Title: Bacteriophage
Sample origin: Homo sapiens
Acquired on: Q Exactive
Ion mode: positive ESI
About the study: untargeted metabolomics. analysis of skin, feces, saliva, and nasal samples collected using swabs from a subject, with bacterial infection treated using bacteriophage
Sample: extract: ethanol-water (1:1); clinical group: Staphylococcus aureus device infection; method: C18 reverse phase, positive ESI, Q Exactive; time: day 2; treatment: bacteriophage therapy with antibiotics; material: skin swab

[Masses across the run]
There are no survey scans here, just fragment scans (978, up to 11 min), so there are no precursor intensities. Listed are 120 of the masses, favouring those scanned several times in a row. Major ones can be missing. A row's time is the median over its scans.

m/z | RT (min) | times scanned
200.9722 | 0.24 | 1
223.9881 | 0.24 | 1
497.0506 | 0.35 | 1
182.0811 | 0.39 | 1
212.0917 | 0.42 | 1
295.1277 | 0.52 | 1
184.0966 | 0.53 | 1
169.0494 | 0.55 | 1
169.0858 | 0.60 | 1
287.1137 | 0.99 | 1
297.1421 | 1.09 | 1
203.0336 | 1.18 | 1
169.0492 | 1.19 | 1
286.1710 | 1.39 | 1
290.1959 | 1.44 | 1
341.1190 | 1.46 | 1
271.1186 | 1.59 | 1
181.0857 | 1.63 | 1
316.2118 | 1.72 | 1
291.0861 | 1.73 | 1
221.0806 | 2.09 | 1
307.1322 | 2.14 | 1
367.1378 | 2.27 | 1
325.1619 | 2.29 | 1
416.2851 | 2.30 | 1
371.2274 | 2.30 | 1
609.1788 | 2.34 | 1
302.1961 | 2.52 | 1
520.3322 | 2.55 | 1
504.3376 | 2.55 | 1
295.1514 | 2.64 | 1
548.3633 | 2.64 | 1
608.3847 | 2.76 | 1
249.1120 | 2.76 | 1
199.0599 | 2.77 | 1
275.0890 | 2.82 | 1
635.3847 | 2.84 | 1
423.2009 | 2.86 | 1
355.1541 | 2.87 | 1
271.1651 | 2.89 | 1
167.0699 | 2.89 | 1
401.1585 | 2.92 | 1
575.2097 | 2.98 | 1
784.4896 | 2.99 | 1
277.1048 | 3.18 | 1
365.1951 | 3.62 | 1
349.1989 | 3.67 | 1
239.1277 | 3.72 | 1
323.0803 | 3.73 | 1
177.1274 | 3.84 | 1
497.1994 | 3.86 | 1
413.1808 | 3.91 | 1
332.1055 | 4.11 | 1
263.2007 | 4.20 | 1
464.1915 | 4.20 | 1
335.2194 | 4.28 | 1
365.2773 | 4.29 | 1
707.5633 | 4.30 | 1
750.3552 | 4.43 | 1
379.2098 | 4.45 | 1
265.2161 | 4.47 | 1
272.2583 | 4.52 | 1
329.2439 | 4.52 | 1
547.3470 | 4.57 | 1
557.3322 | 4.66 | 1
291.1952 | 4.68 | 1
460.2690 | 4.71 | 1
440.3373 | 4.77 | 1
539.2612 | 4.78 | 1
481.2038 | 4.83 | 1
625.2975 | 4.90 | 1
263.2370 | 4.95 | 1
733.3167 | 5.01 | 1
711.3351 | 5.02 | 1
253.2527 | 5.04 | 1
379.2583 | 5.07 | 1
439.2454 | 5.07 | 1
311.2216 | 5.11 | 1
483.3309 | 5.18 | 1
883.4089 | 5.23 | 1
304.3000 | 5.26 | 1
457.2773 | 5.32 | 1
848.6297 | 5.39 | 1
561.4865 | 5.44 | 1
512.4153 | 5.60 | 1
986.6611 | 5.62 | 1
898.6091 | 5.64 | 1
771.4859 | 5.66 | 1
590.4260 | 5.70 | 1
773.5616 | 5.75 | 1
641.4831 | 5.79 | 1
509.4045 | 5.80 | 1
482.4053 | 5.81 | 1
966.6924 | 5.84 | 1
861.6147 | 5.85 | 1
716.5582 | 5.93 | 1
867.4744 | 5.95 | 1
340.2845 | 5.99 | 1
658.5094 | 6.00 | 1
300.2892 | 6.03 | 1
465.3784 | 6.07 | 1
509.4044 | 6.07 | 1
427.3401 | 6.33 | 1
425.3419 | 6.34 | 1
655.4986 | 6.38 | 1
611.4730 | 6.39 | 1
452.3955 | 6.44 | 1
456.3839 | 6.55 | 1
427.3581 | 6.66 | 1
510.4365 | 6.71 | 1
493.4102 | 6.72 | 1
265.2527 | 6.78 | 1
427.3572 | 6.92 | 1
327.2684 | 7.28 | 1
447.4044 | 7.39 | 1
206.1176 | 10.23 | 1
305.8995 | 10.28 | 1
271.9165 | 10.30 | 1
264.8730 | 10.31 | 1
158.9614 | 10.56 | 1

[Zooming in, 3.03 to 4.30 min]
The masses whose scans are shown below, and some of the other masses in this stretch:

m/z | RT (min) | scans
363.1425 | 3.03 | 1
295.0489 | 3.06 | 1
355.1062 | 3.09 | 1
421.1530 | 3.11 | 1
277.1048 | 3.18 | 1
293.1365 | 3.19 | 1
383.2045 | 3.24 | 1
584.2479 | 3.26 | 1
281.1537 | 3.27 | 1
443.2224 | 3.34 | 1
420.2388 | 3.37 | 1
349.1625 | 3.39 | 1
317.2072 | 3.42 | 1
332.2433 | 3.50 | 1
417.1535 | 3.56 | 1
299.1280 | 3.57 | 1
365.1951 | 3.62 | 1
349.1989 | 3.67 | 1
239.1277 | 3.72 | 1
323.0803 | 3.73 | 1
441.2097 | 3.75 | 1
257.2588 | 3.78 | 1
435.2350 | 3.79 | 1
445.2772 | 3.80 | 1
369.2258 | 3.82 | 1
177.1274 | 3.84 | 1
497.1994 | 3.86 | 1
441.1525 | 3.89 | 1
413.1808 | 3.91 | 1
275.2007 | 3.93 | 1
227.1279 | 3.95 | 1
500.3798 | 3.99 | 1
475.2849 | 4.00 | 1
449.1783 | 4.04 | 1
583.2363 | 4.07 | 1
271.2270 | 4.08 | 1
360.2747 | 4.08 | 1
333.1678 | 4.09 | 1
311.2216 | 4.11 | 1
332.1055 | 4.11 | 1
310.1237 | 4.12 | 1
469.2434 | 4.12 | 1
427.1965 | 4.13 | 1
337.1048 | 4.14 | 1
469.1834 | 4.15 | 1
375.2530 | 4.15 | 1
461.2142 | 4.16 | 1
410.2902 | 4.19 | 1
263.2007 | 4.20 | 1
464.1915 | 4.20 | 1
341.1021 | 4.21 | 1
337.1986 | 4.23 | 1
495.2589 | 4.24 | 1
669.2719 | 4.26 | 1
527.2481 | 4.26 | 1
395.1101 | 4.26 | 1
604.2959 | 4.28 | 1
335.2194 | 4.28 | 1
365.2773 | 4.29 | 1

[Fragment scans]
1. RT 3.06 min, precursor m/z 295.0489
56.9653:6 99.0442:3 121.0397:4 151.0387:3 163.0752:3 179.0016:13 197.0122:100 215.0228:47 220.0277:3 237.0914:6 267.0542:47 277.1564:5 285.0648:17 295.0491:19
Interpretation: Reads as metal adduct ion. This scan alone may not settle the call.

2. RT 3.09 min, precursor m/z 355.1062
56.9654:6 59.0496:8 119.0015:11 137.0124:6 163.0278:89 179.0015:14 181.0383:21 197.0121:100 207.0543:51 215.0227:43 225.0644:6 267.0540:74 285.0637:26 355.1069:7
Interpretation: Reads as metal adduct ion.

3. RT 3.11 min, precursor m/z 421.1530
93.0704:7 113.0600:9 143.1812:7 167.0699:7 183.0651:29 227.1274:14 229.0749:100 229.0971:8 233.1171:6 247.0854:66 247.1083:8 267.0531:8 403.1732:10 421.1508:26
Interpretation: Low-mass fragments fit 113.0600 C6H9O2+, 93.0704 C7H9+. Formula: undetermined. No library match.

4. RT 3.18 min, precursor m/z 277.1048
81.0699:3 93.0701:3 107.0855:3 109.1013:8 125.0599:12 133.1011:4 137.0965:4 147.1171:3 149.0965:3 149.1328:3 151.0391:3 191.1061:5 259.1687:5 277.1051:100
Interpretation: Likely formula C13H18O5 ([M+Na]+, ion C13H18NaO5+).
Peak assignments: m/z 81.0699 C6H9+; m/z 93.0701 C7H9+; m/z 107.0855 C8H11+; m/z 109.1013 C8H13+; m/z 125.0599 C7H9O2+; m/z 133.1011 C10H13+; m/z 137.0965 C9H13O+; m/z 147.1171 C11H15+; m/z 149.0965 C10H13O+; m/z 149.1328 C11H17+; m/z 151.0391 C8H7O3+; m/z 191.1061 C12H15O2+; m/z 277.1051 C13H18NaO5+ precursor

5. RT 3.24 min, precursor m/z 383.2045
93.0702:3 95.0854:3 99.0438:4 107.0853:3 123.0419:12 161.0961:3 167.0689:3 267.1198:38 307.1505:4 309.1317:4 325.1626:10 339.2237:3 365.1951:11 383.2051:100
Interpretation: Tentatively Tributyl citrate, CCCCOC(=O)CC(O)(CC(=O)OCCCC)C(=O)OCCCC (C18H32O7, [M+Na]+). This scan alone may not settle the call.
Peak assignments: m/z 93.0702 C7H9+; m/z 95.0854 C7H11+; m/z 99.0438 C5H7O2+; m/z 107.0853 C8H11+; m/z 123.0419 C5H8NaO2+; m/z 161.0961 C11H13O+; m/z 167.0689 C7H12NaO3+; m/z 267.1198 C12H20NaO5+; m/z 307.1505 C15H24NaO5+; m/z 309.1317 C14H22NaO6+; m/z 325.1626 C15H26NaO6+; m/z 365.1951 C18H30NaO6+; m/z 383.2051 C18H32NaO7+ precursor
Possible structures for C18H32O7 [M+Na]+ (probability): Tributyl citrate, CCCCOC(=O)CC(O)(CC(=O)OCCCC)C(=O)OCCCC (52%); something else (48%)

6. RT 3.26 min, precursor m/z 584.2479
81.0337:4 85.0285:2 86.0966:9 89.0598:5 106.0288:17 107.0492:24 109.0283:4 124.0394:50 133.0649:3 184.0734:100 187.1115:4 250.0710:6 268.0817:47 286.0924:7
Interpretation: Low-mass fragments fit 124.0394 C6H6NO2+, 107.0492 C7H7O+, 89.0598 C4H9O2+, 86.0966 C5H12N+. Formula candidates: C31H38NO10+, score 0.48; C24H43NO13P+, score 0.09. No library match.

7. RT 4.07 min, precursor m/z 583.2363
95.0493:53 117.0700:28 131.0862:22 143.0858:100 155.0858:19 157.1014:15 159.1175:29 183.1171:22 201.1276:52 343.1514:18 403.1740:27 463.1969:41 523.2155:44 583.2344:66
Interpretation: Best ion formula, uncertain: C26H40NaO13+.
Peak assignments: m/z 95.0493 C6H7O+; m/z 117.0700 C9H9+; m/z 131.0862 C10H11+; m/z 143.0858 C11H11+; m/z 155.0858 C12H11+; m/z 157.1014 C12H13+; m/z 159.1175 C12H15+; m/z 183.1171 C14H15+; m/z 201.1276 C14H17O+; m/z 343.1514 C18H24NaO5+; m/z 403.1740 C20H28NaO7+; m/z 463.1969 C24H31O9+; m/z 523.2155 C24H36NaO11+; m/z 583.2344 C26H40NaO13+ precursor

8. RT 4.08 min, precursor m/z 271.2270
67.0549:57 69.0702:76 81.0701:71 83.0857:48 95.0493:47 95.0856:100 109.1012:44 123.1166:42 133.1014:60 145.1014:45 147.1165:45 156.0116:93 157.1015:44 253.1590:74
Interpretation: Best ion formula, uncertain: C16H31O3+.
Peak assignments: m/z 67.0549 C5H7+; m/z 69.0702 C5H9+; m/z 81.0701 C6H9+; m/z 83.0857 C6H11+; m/z 95.0493 C6H7O+; m/z 95.0856 C7H11+; m/z 109.1012 C8H13+; m/z 123.1166 C9H15+; m/z 133.1014 C10H13+; m/z 145.1014 C11H13+; m/z 147.1165 C11H15+

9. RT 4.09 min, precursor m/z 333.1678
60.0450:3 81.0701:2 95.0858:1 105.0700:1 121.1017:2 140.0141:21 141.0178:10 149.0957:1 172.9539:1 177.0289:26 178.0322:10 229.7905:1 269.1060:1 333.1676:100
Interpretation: Best ion formula, uncertain: C17H26NaO5+. This scan alone may not settle the call.

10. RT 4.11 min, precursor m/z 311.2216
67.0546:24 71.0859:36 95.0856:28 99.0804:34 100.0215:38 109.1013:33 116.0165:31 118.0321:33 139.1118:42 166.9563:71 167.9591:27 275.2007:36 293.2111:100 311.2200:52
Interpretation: Best ion formula, uncertain: C18H31O4+.
Peak assignments: m/z 67.0546 C5H7+; m/z 71.0859 C5H11+; m/z 95.0856 C7H11+; m/z 99.0804 C6H11O+; m/z 109.1013 C8H13+; m/z 139.1118 C9H15O+; m/z 275.2007 C18H27O2+; m/z 293.2111 C18H29O3+; m/z 311.2200 C18H31O4+ precursor

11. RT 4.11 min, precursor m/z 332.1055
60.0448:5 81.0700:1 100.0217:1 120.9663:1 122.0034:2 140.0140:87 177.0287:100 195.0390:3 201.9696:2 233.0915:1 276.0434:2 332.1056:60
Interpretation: Best ion formula, uncertain: C12H24NNaO4PS+.
Peak assignments: m/z 60.0448 C2H6NO+; m/z 177.0287 C4H11NaO4P+; m/z 332.1056 C12H24NNaO4PS+ precursor

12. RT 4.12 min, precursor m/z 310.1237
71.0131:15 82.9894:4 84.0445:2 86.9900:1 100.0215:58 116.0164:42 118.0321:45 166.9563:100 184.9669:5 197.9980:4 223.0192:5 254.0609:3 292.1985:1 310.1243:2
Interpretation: Best ion formula, uncertain: C12H25NO4PS+.
Peak assignments: m/z 82.9894 H4O3P+; m/z 100.0215 C4H6NS+; m/z 116.0164 C4H6NOS+; m/z 118.0321 C4H8NOS+; m/z 166.9563 C3H4O4PS+; m/z 223.0192 C7H12O4PS+; m/z 310.1243 C12H25NO4PS+ precursor
Possible structures for C12H24NO4PS [M+H]+ (probability): CCCCOP(=O)(OCCCC)SC=CC(=O)NC (in silico) (13%); something else (87%)

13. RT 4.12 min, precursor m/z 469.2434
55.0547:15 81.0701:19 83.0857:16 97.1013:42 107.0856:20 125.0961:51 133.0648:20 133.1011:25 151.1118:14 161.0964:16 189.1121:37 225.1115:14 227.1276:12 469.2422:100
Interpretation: Best ion formula, uncertain: C24H37O9+.
Peak assignments: m/z 55.0547 C4H7+; m/z 81.0701 C6H9+; m/z 83.0857 C6H11+; m/z 97.1013 C7H13+; m/z 107.0856 C8H11+; m/z 125.0961 C8H13O+; m/z 133.0648 C9H9O+; m/z 133.1011 C10H13+; m/z 151.1118 C10H15O+; m/z 161.0964 C11H13O+; m/z 189.1121 C9H17O4+; m/z 225.1115 C12H17O4+; m/z 227.1276 C12H19O4+; m/z 469.2422 C24H37O9+ precursor

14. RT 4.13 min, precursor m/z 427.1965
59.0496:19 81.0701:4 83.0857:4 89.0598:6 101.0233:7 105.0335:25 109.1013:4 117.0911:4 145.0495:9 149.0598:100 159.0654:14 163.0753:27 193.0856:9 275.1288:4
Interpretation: Formula candidates: C21H31O9+, score 0.88. Top candidate: [M+H]+ of C21H30O9. Under C21H31O9+: fragments: 275.1288 C16H19O4+, 193.0856 C11H13O3+, 163.0753 C10H11O2+, 159.0654 C7H11O4+, 149.0598 C9H9O2+, 145.0495 C6H9O4+, 117.0911 C6H13O2+, 105.0335 C7H5O+, 101.0233 C4H5O3+, 89.0598 C4H9O2+, 83.0857 C6H11+, 81.0701 C6H9+, 59.0496 C3H7O+. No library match.

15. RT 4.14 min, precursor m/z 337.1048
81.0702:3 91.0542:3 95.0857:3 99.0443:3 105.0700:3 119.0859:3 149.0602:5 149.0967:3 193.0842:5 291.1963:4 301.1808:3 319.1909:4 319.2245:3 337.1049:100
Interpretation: Best ion formula, uncertain: C18H18NaO5+.
Peak assignments: m/z 81.0702 C6H9+; m/z 91.0542 C7H7+; m/z 95.0857 C7H11+; m/z 99.0443 C5H7O2+; m/z 105.0700 C8H9+; m/z 119.0859 C9H11+; m/z 149.0602 C9H9O2+; m/z 149.0967 C10H13O+; m/z 337.1049 C18H18NaO5+ precursor

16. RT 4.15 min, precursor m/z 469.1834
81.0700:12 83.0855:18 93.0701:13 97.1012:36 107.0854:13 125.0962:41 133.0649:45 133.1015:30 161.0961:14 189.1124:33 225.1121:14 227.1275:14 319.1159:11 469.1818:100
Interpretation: Low-mass fragments fit 133.1015 C10H13+, 125.0962 C8H13O+, 107.0854 C8H11+, 97.1012 C7H13+, 93.0701 C7H9+, 83.0855 C6H11+, 81.0700 C6H9+. Formula candidates: C19H34O11P+, score 0.45; C24H30NaO8+, score 0.16. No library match.

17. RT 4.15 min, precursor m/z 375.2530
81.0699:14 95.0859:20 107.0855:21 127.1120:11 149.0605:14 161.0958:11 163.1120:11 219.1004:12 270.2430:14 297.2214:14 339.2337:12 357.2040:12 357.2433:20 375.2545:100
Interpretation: Likely formula C23H34O4 ([M+H]+, ion C23H35O4+).
Peak assignments: m/z 81.0699 C6H9+; m/z 95.0859 C7H11+; m/z 107.0855 C8H11+; m/z 127.1120 C8H15O+; m/z 149.0605 C9H9O2+; m/z 161.0958 C11H13O+; m/z 163.1120 C11H15O+; m/z 297.2214 C21H29O+; m/z 357.2433 C23H33O3+; m/z 375.2545 C23H35O4+ precursor

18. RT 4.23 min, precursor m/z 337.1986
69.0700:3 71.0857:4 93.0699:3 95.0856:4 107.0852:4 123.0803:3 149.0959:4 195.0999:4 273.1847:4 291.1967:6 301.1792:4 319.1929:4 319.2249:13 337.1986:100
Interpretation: Best ion formula, uncertain: C17H30NaO5+. This scan alone may not settle the call.
Peak assignments: m/z 69.0700 C5H9+; m/z 71.0857 C5H11+; m/z 93.0699 C7H9+; m/z 95.0856 C7H11+; m/z 107.0852 C8H11+; m/z 123.0803 C8H11O+; m/z 149.0959 C10H13O+; m/z 195.0999 C9H16NaO3+; m/z 337.1986 C17H30NaO5+ precursor

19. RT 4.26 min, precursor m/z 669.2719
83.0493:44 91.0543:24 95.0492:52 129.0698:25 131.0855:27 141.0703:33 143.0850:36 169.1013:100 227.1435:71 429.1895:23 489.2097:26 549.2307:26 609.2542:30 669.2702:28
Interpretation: Likely formula C30H46O15 ([M+Na]+, ion C30H46NaO15+). Another ion of the same compound would help confirm this.
Peak assignments: m/z 83.0493 C5H7O+; m/z 91.0543 C7H7+; m/z 95.0492 C6H7O+; m/z 129.0698 C10H9+; m/z 131.0855 C10H11+; m/z 141.0703 C11H9+; m/z 143.0850 C11H11+; m/z 169.1013 C13H13+; m/z 227.1435 C16H19O+; m/z 429.1895 C22H30NaO7+; m/z 489.2097 C24H34NaO9+; m/z 549.2307 C26H38NaO11+; m/z 669.2702 C30H46NaO15+ precursor

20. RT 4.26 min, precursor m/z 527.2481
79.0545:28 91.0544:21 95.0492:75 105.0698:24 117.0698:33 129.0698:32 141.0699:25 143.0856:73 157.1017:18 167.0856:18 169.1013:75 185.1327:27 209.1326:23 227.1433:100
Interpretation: Likely formula C26H38O11 ([M+H]+, ion C26H39O11+).
Peak assignments: m/z 79.0545 C6H7+; m/z 91.0544 C7H7+; m/z 95.0492 C6H7O+; m/z 105.0698 C8H9+; m/z 117.0698 C9H9+; m/z 129.0698 C10H9+; m/z 141.0699 C11H9+; m/z 143.0856 C11H11+; m/z 157.1017 C12H13+; m/z 167.0856 C13H11+; m/z 169.1013 C13H13+; m/z 185.1327 C14H17+; m/z 209.1326 C16H17+; m/z 227.1433 C16H19O+

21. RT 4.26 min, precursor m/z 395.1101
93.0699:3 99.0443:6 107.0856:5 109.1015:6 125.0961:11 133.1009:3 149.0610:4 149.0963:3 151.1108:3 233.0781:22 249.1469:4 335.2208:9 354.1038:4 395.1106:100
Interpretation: Likely formula C20H20O7 ([M+Na]+, ion C20H20NaO7+).
Peak assignments: m/z 93.0699 C7H9+; m/z 99.0443 C5H7O2+; m/z 107.0856 C8H11+; m/z 109.1015 C8H13+; m/z 125.0961 C8H13O+; m/z 133.1009 C10H13+; m/z 149.0963 C10H13O+; m/z 151.1108 C10H15O+; m/z 233.0781 C11H14NaO4+; m/z 395.1106 C20H20NaO7+ precursor

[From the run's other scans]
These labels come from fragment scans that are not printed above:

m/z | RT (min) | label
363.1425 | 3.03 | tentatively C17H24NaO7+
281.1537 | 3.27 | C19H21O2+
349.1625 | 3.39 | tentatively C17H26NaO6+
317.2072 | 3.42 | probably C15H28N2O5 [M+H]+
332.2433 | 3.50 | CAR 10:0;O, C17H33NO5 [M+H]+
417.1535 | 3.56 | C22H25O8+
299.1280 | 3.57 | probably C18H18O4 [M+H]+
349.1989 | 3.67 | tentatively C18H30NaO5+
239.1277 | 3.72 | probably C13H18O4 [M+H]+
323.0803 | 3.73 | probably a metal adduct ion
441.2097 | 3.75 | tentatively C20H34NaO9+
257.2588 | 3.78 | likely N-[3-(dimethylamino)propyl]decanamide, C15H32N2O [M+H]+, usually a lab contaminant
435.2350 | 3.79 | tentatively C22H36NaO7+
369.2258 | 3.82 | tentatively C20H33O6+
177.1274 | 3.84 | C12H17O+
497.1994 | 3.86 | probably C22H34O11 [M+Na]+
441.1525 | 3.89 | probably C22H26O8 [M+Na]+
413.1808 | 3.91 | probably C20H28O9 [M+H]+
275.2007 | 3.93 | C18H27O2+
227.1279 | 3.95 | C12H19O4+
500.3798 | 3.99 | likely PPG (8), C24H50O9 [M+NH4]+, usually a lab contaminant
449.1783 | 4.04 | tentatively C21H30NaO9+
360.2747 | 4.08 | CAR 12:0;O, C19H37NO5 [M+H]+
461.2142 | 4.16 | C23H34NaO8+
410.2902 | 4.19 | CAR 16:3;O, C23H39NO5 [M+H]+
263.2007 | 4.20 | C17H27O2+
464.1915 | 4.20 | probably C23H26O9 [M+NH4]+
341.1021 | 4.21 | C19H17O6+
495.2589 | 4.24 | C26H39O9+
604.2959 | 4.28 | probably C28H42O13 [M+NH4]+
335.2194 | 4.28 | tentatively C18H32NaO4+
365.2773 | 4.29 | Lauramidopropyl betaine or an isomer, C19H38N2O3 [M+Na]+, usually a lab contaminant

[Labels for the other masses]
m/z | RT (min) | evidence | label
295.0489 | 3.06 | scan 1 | probably a metal adduct ion
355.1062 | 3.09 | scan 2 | probably a metal adduct ion
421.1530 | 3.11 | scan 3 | not assigned
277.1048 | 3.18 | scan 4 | probably C13H18O5 [M+Na]+
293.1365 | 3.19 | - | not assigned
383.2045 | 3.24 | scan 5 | tentatively Tributyl citrate, C18H32O7 [M+Na]+, usually a lab contaminant
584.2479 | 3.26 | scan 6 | not assigned
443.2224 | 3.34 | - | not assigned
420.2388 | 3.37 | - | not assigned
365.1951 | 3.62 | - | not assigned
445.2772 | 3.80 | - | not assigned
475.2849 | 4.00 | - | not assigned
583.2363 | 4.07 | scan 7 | tentatively C26H40NaO13+
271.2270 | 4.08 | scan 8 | tentatively C16H31O3+
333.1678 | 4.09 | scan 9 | tentatively C17H26NaO5+
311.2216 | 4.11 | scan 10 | tentatively C18H31O4+
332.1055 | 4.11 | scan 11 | tentatively C12H24NNaO4PS+
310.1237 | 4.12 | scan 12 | tentatively C12H25NO4PS+
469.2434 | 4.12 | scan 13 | tentatively C24H37O9+
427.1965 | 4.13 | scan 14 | not assigned
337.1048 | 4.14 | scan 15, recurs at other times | tentatively C18H18NaO5+ (perhaps background, or a peak's tail)
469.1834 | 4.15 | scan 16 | not assigned
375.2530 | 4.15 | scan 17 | probably C23H34O4 [M+H]+
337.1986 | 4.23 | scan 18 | tentatively C17H30NaO5+
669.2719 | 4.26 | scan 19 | probably C30H46O15 [M+Na]+
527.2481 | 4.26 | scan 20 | probably C26H38O11 [M+H]+
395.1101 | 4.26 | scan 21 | probably C20H20O7 [M+Na]+